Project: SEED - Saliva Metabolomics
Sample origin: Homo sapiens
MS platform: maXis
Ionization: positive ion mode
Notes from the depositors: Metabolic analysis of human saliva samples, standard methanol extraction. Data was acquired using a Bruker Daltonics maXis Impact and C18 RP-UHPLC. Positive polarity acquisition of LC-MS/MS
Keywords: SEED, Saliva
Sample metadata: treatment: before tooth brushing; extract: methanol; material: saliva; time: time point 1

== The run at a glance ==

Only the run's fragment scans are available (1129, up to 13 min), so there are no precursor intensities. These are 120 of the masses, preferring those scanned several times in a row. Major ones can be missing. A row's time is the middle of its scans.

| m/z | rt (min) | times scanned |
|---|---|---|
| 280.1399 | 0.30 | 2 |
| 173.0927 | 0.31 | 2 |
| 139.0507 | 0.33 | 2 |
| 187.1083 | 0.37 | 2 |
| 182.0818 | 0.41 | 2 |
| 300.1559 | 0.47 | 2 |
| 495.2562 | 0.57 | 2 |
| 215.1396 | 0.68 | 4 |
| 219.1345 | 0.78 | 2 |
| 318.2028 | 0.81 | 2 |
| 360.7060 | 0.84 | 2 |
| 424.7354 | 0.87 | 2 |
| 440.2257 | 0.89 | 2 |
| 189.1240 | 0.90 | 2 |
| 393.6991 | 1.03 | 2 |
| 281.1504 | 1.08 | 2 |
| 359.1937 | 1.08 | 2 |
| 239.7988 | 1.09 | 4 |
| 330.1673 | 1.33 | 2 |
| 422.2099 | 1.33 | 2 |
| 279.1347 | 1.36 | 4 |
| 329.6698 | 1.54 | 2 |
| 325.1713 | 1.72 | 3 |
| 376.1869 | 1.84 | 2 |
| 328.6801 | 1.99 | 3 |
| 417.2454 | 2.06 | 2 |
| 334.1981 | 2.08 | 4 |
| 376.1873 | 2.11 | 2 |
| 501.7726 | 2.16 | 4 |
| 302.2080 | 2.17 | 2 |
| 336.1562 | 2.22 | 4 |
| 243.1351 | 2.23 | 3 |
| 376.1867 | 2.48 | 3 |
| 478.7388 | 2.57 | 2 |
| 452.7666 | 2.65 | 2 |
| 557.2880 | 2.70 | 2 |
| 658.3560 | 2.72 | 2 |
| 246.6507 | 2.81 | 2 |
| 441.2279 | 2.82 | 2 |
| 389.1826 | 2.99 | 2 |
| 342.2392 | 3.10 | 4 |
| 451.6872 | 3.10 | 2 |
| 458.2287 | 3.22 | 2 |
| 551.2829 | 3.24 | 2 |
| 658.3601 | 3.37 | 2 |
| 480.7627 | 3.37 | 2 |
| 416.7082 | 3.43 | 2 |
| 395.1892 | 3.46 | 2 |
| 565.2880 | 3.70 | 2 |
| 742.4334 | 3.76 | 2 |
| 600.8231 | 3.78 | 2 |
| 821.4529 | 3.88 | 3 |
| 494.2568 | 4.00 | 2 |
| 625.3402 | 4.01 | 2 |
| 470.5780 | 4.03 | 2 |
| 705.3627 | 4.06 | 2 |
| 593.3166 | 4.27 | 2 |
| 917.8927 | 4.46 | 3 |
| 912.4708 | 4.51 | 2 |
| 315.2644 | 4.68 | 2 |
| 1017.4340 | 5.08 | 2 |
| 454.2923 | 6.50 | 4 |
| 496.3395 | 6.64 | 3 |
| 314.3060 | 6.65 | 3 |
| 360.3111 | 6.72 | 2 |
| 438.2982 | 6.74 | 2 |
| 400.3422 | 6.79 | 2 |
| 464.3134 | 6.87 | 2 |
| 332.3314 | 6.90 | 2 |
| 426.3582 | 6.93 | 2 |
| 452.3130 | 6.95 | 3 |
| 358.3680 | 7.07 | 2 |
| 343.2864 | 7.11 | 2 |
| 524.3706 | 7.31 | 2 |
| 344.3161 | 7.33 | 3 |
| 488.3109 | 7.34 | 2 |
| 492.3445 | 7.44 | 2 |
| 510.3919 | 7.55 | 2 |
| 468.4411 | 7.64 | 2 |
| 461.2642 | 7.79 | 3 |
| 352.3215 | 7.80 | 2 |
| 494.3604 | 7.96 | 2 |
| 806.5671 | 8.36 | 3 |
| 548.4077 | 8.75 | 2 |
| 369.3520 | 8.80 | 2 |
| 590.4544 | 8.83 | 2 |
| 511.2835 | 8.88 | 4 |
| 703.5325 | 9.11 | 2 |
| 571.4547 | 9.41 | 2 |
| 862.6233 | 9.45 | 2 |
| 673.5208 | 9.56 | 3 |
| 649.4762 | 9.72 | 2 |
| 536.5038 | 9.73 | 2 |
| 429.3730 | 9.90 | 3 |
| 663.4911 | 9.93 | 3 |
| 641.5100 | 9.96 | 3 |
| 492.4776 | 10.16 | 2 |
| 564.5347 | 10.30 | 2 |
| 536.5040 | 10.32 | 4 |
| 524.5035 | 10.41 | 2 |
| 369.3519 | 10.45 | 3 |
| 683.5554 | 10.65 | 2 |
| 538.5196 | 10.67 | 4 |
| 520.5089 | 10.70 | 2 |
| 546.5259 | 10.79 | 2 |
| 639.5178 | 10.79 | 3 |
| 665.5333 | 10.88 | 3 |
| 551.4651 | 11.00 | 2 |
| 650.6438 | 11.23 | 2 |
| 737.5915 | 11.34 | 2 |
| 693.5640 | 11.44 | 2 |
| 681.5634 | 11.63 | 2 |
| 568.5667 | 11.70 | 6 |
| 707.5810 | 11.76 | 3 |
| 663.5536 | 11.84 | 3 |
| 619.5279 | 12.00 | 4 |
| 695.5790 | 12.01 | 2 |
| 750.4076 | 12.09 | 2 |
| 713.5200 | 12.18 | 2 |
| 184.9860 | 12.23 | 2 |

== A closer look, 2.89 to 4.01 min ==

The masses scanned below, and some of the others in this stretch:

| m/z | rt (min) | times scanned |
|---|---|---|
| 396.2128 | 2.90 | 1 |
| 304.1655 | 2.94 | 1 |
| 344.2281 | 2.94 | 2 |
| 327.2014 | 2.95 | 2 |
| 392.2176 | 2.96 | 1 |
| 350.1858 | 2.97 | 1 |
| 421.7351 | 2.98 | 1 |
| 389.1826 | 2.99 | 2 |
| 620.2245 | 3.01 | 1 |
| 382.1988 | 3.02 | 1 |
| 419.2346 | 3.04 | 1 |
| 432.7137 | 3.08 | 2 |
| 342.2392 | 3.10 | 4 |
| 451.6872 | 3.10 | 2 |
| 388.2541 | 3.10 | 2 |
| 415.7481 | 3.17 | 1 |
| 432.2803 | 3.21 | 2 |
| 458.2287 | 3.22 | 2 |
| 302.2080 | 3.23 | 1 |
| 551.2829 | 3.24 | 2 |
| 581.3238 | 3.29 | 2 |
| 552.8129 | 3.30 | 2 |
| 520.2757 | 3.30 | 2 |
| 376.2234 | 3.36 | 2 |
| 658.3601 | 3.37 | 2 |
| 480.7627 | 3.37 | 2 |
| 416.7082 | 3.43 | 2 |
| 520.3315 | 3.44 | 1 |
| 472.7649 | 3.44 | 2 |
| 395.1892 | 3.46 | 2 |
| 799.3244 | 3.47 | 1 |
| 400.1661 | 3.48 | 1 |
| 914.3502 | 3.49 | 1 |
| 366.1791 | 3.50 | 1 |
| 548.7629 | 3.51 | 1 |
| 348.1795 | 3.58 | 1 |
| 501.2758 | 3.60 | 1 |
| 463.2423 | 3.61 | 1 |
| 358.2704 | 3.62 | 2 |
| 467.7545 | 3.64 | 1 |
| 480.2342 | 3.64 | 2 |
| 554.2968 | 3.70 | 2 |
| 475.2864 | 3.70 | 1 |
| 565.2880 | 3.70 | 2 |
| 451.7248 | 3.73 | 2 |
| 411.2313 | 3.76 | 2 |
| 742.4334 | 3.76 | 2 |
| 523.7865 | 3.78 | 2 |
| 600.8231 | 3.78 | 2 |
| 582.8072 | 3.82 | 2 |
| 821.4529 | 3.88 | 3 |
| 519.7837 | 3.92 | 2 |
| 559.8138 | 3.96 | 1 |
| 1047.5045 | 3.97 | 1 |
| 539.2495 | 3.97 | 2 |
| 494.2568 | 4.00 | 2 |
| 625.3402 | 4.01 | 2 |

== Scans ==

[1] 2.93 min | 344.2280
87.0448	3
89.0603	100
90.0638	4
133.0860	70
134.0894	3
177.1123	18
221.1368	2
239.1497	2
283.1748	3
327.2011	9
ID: [M+NH4]+ of C14H30O8: heptaethylene glycol, OCCOCCOCCOCCOCCOCCOCCO. Class: Organooxygen compounds.
Possible structures for C14H30O8 [M+NH4]+ (probability):
  96% heptaethylene glycol, OCCOCCOCCOCCOCCOCCOCCO
  4% none of these
Fragment ions:
  89.0603 C4H9O2+ from *CCOCCO
  133.0860 C6H13O3+ from *CCOCCOCCO
  177.1123 C8H17O4+ from *CCOCCOCCOCCO
  327.2011 C14H31O8+

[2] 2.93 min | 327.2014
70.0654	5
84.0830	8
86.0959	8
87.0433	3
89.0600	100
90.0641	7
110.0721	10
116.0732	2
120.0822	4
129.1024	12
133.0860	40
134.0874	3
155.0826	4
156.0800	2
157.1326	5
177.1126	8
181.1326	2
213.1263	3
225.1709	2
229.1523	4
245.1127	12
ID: Elutes with scan 1, and together they fit one molecule, C14H30O8, as [M+NH4]+ there and [M+H]+ here. Without that clue: By mass alone: 89.0600 C4H9O2+, 86.0959 C5H12N+, 70.0654 C4H8N+. Tentative formulas, best first: C14H31O8+, score 0.25.

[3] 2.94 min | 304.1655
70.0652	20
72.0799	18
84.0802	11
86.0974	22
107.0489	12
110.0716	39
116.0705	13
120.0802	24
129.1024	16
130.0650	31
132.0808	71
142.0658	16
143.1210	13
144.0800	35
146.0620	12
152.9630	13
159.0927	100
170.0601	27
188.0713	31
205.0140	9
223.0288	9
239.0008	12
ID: [M+H]+ of C16H21N3O3; probably tryptophylvaline, CC(C)C(NC(=O)C(N)Cc1c[nH]c2ccccc12)C(=O)O or a near isomer. Class: Carboxylic acids and derivatives.
Fragment ions:
  70.0652 C4H8N+
  84.0802 C5H10N+
  86.0974 C5H12N+
  107.0489 C7H7O+
  110.0716 C5H8N3+
  116.0705 C5H10NO2+
  120.0802 C8H10N+
  129.1024 C6H13N2O+
  130.0650 C9H8N+
  132.0808 C9H10N+
  142.0658 C10H8N+
  159.0927 C10H11N2+
  170.0601 C11H8NO+
  188.0713 C11H10NO2+

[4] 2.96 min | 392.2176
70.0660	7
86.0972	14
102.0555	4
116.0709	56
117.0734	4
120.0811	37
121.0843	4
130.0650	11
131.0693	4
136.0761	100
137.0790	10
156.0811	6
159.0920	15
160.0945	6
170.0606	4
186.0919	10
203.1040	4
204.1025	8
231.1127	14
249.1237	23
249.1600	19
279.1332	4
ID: [M+H]+ of C20H29N3O5; a weak lead is Tyr-Ile-Pro, CCC(C)C(NC(=O)C(N)Cc1ccc(O)cc1)C(=O)N1CCCC1C(=O)O or something close to it. Class: Carboxylic acids and derivatives.
Possible structures for C20H29N3O5 [M+H]+ (probability):
  15% Tyr-Ile-Pro, CCC(C)C(NC(=O)C(N)Cc1ccc(O)cc1)C(=O)N1CCCC1C(=O)O
  12% Leu-Tyr-Pro, CC(C)CC(N)C(=O)NC(Cc1ccc(O)cc1)C(=O)N1CCCC1C(=O)O
  8% Tyr-Leu-Pro, CC(C)CC(NC(=O)C(N)Cc1ccc(O)cc1)C(=O)N1CCCC1C(=O)O
  4% Ile-Tyr-Pro, CCC(C)C(N)C(=O)NC(Cc1ccc(O)cc1)C(=O)N1CCCC1C(=O)O
  61% none of these
Fragment ions:
  70.0660 C4H8N+
  86.0972 C5H12N+
  102.0555 C4H8NO2+
  116.0709 C5H10NO2+
  120.0811 C8H10N+
  130.0650 C9H8N+
  136.0761 C8H10NO+
  156.0811 C11H10N+
  159.0920 C10H11N2+
  170.0606 C11H8NO+
  186.0919 C12H12NO+
  203.1040 C8H15N2O4+
  204.1025 C12H14NO2+
  231.1127 C13H15N2O2+
  249.1237 C13H17N2O3+
  249.1600 C14H21N2O2+

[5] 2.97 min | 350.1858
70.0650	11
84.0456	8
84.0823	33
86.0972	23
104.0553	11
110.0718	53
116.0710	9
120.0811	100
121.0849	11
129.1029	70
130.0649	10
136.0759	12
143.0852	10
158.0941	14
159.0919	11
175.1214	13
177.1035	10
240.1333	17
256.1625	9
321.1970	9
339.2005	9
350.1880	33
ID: By mass alone: 159.0919 C10H11N2+, 143.0852 C11H11+, 130.0649 C9H8N+, 129.1029 C6H13N2O+, 120.0811 C8H10N+, 116.0710 C5H10NO2+, 86.0972 C5H12N+, 70.0650 C4H8N+.

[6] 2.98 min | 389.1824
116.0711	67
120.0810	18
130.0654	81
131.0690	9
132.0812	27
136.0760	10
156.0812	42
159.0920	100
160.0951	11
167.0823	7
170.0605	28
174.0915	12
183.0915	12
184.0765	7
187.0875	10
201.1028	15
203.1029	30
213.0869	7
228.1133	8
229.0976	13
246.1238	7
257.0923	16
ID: [M+H]+ of C19H24N4O5; probably NC(Cc1c[nH]c2ccccc12)C(=O)NC(CO)C(=O)N1CCCC1C(=O)O or a near isomer. Class: Carboxylic acids and derivatives.
Fragment ions:
  116.0711 C5H10NO2+
  120.0810 C8H10N+
  130.0654 C9H8N+
  132.0812 C9H10N+
  136.0760 C8H10NO+
  156.0812 C11H10N+
  159.0920 C10H11N2+
  167.0823 C8H11N2O2+
  170.0605 C11H8NO+
  174.0915 C11H12NO+
  183.0915 C12H11N2+
  184.0765 C12H10NO+
  187.0875 C11H11N2O+
  201.1028 C12H13N2O+
  203.1029 C8H15N2O4+
  213.0869 C9H13N2O4+
  228.1133 C13H14N3O+
  229.0976 C13H13N2O2+
  246.1238 C13H16N3O2+
  257.0923 C14H13N2O3+

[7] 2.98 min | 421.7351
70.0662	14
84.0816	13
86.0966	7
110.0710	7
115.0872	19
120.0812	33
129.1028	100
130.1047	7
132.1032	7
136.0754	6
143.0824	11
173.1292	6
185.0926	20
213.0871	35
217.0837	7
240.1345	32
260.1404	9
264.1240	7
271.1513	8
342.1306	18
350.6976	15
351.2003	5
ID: By mass alone: 132.1032 C6H14NO2+, 129.1028 C6H13N2O+, 120.0812 C8H10N+, 115.0872 C5H11N2O+, 110.0710 C5H8N3+, 86.0966 C5H12N+, 84.0816 C5H10N+, 70.0662 C4H8N+.

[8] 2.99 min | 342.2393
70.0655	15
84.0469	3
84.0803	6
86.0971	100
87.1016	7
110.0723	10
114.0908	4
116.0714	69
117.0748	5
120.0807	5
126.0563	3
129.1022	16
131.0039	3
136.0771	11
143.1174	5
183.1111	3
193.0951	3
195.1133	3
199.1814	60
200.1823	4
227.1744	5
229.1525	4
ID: [M+H]+ of C17H31N3O4; a weak lead is Ile-Ile-Pro, CCC(C)C(N)C(=O)NC(C(=O)N1CCCC1C(=O)O)C(C)CC or something close to it. Class: Carboxylic acids and derivatives.
Possible structures for C17H31N3O4 [M+H]+ (probability):
  24% Ile-Ile-Pro, CCC(C)C(N)C(=O)NC(C(=O)N1CCCC1C(=O)O)C(C)CC
  8% Ile-Leu-Pro, CCC(C)C(N)C(=O)NC(CC(C)C)C(=O)N1CCCC1C(=O)O
  5% Leu-Ile-Pro, CCC(C)C(NC(=O)C(N)CC(C)C)C(=O)N1CCCC1C(=O)O
  5% Leu-Leu-Pro, CC(C)CC(N)C(=O)NC(CC(C)C)C(=O)N1CCCC1C(=O)O
  58% none of these
Fragment ions:
  70.0655 C4H8N+
  84.0803 C5H10N+
  86.0971 C5H12N+
  110.0723 C5H8N3+
  116.0714 C5H10NO2+
  120.0807 C8H10N+
  129.1022 C6H13N2O+
  136.0771 C8H10NO+
  143.1174 C7H15N2O+
  199.1814 C11H23N2O+

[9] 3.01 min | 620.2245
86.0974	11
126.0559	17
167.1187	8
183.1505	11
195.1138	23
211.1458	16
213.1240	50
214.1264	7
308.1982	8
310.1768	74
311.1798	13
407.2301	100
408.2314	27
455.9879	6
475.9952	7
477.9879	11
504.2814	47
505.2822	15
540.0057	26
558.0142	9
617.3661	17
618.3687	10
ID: By mass alone: 167.1187 C9H15N2O+, 126.0559 C6H8NO2+, 86.0974 C5H12N+.

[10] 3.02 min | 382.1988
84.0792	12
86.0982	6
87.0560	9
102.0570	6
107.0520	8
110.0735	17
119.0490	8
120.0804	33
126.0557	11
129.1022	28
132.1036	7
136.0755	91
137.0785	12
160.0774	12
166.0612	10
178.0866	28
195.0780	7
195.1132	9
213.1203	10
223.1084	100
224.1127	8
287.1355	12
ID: Likely formula C18H27N3O6 ([M+H]+, ion C18H28N3O6+).
Possible structures for C18H27N3O6 [M+H]+ (probability):
  8% Ser-Tyr-Leu, CC(C)CC(NC(=O)C(Cc1ccc(O)cc1)NC(=O)C(N)CO)C(=O)O
  7% Ser-Tyr-Ile, CCC(C)C(NC(=O)C(Cc1ccc(O)cc1)NC(=O)C(N)CO)C(=O)O
  3% Tyr-Ser-Leu, CC(C)CC(NC(=O)C(CO)NC(=O)C(N)Cc1ccc(O)cc1)C(=O)O
  82% none of these
Fragment ions:
  87.0560 C3H7N2O+
  119.0490 C8H7O+
  120.0804 C8H10N+
  126.0557 C6H8NO2+
  129.1022 C6H13N2O+
  136.0755 C8H10NO+
  166.0612 C7H8N3O2+
  178.0866 C10H12NO2+
  195.0780 C9H11N2O3+
  195.1132 C10H15N2O2+
  223.1084 C11H15N2O3+

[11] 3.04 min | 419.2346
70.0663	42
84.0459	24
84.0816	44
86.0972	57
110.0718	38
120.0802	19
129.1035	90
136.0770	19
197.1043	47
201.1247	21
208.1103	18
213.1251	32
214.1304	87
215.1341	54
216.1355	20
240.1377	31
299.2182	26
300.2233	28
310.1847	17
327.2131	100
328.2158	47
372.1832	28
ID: By mass alone: 129.1035 C6H13N2O+, 120.0802 C8H10N+, 86.0972 C5H12N+, 84.0816 C5H10N+.

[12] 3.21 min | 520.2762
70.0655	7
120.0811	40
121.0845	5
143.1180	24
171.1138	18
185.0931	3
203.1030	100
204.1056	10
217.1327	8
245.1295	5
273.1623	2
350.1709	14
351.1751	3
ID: Likely formula C25H37N5O7 ([M+H]+, ion C25H38N5O7+). Class: Polypeptides.
Fragment ions:
  70.0655 C4H8N+
  120.0811 C8H10N+
  143.1180 C7H15N2O+
  171.1138 C8H15N2O2+
  203.1030 C8H15N2O4+
  245.1295 C14H17N2O2+
  350.1709 C17H24N3O5+

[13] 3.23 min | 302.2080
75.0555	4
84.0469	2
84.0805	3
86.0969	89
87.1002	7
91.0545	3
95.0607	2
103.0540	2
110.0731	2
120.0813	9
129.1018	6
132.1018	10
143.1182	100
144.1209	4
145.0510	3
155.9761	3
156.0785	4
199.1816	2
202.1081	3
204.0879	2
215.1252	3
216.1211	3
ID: Likely formula C14H27N3O4 ([M+H]+, ion C14H28N3O4+).
Possible structures for C14H27N3O4 [M+H]+ (probability):
  17% Gly-Ile-Ile, CCC(C)C(NC(=O)C(NC(=O)CN)C(C)CC)C(=O)O
  5% Gly-Leu-Ile, CCC(C)C(NC(=O)C(CC(C)C)NC(=O)CN)C(=O)O
  4% Gly-Ile-Leu, CCC(C)C(NC(=O)CN)C(=O)NC(CC(C)C)C(=O)O
  74% none of these
Fragment ions:
  75.0555 C2H7N2O+
  86.0969 C5H12N+
  120.0813 C8H10N+
  129.1018 C6H13N2O+
  132.1018 C6H14NO2+
  143.1182 C7H15N2O+

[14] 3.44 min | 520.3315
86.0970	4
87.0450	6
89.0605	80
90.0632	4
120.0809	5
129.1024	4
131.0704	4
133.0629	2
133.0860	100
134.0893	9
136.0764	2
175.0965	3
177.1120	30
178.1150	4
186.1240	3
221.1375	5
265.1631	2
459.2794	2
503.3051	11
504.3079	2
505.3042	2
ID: Neutral formula C22H46O12 ([M+NH4]+); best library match undecaethylene glycol, SMILES C(COCCOCCOCCO)OCCOCCOCCOCCOCCOCCOCCO. Belongs to Organooxygen compounds.
Fragment ions:
  87.0450 C4H7O2+
  89.0605 C4H9O2+ from *CCOCCO
  131.0704 C6H11O3+
  133.0860 C6H13O3+ from *CCOCCOCCO
  175.0965 C8H15O4+
  177.1120 C8H17O4+ from *CCOCCOCCOCCO
  503.3051 C22H47O12+

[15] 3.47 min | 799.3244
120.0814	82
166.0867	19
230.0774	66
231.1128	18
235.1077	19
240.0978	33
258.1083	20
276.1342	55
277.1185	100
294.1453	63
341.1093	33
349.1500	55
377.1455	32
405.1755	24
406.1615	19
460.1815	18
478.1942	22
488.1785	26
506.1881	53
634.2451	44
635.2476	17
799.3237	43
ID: Tentative composition C40H47N8O8S+.
Fragment ions:
  120.0814 C8H10N+
  230.0774 C8H12N3O5+
  231.1128 C13H15N2O2+
  235.1077 C12H15N2O3+
  240.0978 C10H14N3O4+
  258.1083 C10H16N3O5+
  276.1342 C14H18N3O3+
  799.3237 C40H47N8O8S+ (precursor)

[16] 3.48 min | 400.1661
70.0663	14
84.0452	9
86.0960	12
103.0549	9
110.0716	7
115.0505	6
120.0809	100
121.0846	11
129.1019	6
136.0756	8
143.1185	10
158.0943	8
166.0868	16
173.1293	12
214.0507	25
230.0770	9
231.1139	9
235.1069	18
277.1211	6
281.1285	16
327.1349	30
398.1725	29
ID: By mass alone: 143.1185 C7H15N2O+, 120.0809 C8H10N+, 115.0505 C4H7N2O2+, 103.0549 C8H7+, 86.0960 C5H12N+, 84.0452 C4H6NO+.

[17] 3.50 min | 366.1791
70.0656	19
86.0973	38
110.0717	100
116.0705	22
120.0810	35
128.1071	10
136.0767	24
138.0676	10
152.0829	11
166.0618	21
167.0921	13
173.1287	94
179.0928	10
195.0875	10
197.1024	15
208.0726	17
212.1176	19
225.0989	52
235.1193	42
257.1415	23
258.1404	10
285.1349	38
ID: By mass alone: 136.0767 C8H10NO+, 120.0810 C8H10N+, 116.0705 C5H10NO2+, 86.0973 C5H12N+, 70.0656 C4H8N+.

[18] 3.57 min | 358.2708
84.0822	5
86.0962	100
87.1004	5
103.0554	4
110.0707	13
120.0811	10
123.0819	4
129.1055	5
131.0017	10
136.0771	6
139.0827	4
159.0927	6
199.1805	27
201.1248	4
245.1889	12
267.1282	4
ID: Likely formula C18H35N3O4 ([M+H]+, ion C18H36N3O4+).
Possible structures for C18H35N3O4 [M+H]+ (probability):
  13% Leu-leu-leu, CC(C)CC(N)C(=O)NC(CC(C)C)C(=O)NC(CC(C)C)C(=O)O
  4% Leu-Leu-Ile, CCC(C)C(NC(=O)C(CC(C)C)NC(=O)C(N)CC(C)C)C(=O)O
  3% Ile-Ile-Ile, CCC(C)C(N)C(=O)NC(C(=O)NC(C(=O)O)C(C)CC)C(C)CC
  80% none of these
Fragment ions:
  86.0962 C5H12N+
  110.0707 C5H8N3+
  120.0811 C8H10N+
  159.0927 C10H11N2+
  199.1805 C11H23N2O+
  245.1889 C15H23N3+•

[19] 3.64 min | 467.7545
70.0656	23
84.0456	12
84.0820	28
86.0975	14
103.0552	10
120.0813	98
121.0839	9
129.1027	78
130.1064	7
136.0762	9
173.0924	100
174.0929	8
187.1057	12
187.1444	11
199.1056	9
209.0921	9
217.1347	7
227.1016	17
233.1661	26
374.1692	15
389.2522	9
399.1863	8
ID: By mass alone: 173.0924 C7H13N2O3+, 136.0762 C8H10NO+, 129.1027 C6H13N2O+, 120.0813 C8H10N+, 103.0552 C8H7+, 86.0975 C5H12N+, 70.0656 C4H8N+.

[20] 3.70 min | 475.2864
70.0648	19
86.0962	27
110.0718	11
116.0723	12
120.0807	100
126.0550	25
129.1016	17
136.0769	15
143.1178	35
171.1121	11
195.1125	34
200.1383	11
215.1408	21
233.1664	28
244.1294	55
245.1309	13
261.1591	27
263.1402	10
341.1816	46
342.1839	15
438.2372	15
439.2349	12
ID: By mass alone: 136.0769 C8H10NO+, 120.0807 C8H10N+, 86.0962 C5H12N+, 70.0648 C4H8N+.

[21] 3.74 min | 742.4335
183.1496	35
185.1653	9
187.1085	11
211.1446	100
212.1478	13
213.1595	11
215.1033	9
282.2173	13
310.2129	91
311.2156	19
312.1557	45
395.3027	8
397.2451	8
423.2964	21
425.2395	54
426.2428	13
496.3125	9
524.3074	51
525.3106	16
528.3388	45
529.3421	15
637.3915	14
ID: Likely formula C34H59N7O11 ([M+H]+, ion C34H60N7O11+).
Fragment ions:
  183.1496 C10H19N2O+
  185.1653 C10H21N2O+
  187.1085 C8H15N2O3+
  211.1446 C11H19N2O2+
  213.1595 C11H21N2O2+
  215.1033 C9H15N2O4+
  282.2173 C15H28N3O2+
  310.2129 C16H28N3O3+
  312.1557 C14H22N3O5+
  637.3915 C31H53N6O8+

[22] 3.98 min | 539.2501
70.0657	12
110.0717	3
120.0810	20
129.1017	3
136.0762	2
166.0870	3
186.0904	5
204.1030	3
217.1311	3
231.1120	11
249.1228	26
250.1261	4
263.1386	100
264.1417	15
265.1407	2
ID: The ion is C28H35N4O7+.
Fragment ions:
  70.0657 C4H8N+
  120.0810 C8H10N+
  249.1228 C13H17N2O3+
  263.1386 C14H19N2O3+

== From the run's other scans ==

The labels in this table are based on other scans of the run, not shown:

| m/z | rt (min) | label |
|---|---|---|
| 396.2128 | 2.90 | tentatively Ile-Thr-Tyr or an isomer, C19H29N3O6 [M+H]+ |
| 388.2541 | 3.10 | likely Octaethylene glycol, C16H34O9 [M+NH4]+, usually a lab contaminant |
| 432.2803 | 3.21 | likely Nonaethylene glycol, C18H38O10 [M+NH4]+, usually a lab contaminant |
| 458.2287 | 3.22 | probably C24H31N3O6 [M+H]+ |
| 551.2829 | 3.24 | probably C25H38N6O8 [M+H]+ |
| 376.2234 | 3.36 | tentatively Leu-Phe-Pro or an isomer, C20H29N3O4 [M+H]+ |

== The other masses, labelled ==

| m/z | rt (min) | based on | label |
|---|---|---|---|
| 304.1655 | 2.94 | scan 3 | likely tryptophylvaline or an isomer, C16H21N3O3 [M+H]+ |
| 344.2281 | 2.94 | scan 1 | heptaethylene glycol, C14H30O8 [M+NH4]+, usually a lab contaminant |
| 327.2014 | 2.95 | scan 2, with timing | probably [M+H]+ of the molecule that gives 344.2281 (heptaethylene glycol), usually a lab contaminant |
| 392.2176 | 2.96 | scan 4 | tentatively Tyr-Ile-Pro or an isomer, C20H29N3O5 [M+H]+ |
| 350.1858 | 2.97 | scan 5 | unknown |
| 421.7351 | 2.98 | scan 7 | unknown |
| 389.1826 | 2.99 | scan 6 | likely NC(Cc1c[nH]c2ccccc12)C(=O)NC(CO)C(=O)N1CCCC1C(=O)O or an isomer, C19H24N4O5 [M+H]+ |
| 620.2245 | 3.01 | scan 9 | unknown |
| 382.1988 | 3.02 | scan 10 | probably C18H27N3O6 [M+H]+ |
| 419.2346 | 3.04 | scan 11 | unknown |
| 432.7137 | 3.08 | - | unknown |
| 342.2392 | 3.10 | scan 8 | tentatively Ile-Ile-Pro or an isomer, C17H31N3O4 [M+H]+ |
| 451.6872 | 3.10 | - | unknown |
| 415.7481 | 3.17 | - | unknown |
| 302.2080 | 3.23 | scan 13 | probably C14H27N3O4 [M+H]+ |
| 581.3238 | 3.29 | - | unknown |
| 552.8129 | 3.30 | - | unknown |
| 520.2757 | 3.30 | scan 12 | probably C25H37N5O7 [M+H]+ |
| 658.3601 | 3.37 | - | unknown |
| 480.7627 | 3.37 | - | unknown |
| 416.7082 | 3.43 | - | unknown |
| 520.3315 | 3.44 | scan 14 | putatively undecaethylene glycol, C22H46O12 [M+NH4]+, usually a lab contaminant |
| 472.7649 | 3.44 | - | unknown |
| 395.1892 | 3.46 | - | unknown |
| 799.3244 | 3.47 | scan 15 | tentatively C40H47N8O8S+ |
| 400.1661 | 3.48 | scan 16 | unknown |
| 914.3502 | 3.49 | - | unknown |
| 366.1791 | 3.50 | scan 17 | unknown |
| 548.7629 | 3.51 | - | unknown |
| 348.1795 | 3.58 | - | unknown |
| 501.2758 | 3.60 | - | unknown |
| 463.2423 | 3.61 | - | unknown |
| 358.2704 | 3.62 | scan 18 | probably C18H35N3O4 [M+H]+ |
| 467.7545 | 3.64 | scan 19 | unknown |
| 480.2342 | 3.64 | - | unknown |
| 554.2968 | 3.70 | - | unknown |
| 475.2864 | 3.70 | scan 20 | unknown |
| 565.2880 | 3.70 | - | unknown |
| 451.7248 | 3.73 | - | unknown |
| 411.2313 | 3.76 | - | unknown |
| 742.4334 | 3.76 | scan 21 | probably C34H59N7O11 [M+H]+ |
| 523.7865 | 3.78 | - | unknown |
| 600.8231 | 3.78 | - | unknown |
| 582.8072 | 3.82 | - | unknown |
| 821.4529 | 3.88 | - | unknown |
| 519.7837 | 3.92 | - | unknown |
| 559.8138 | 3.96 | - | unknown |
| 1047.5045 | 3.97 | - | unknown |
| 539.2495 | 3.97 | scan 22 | C28H35N4O7+ |
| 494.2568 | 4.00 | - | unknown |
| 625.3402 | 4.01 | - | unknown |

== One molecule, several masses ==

- At 2.94 min, 2 masses probably come from one molecule, heptaethylene glycol (C14H30O8), usually a lab contaminant: 344.2281 [M+NH4]+ and 327.2014 [M+H]+.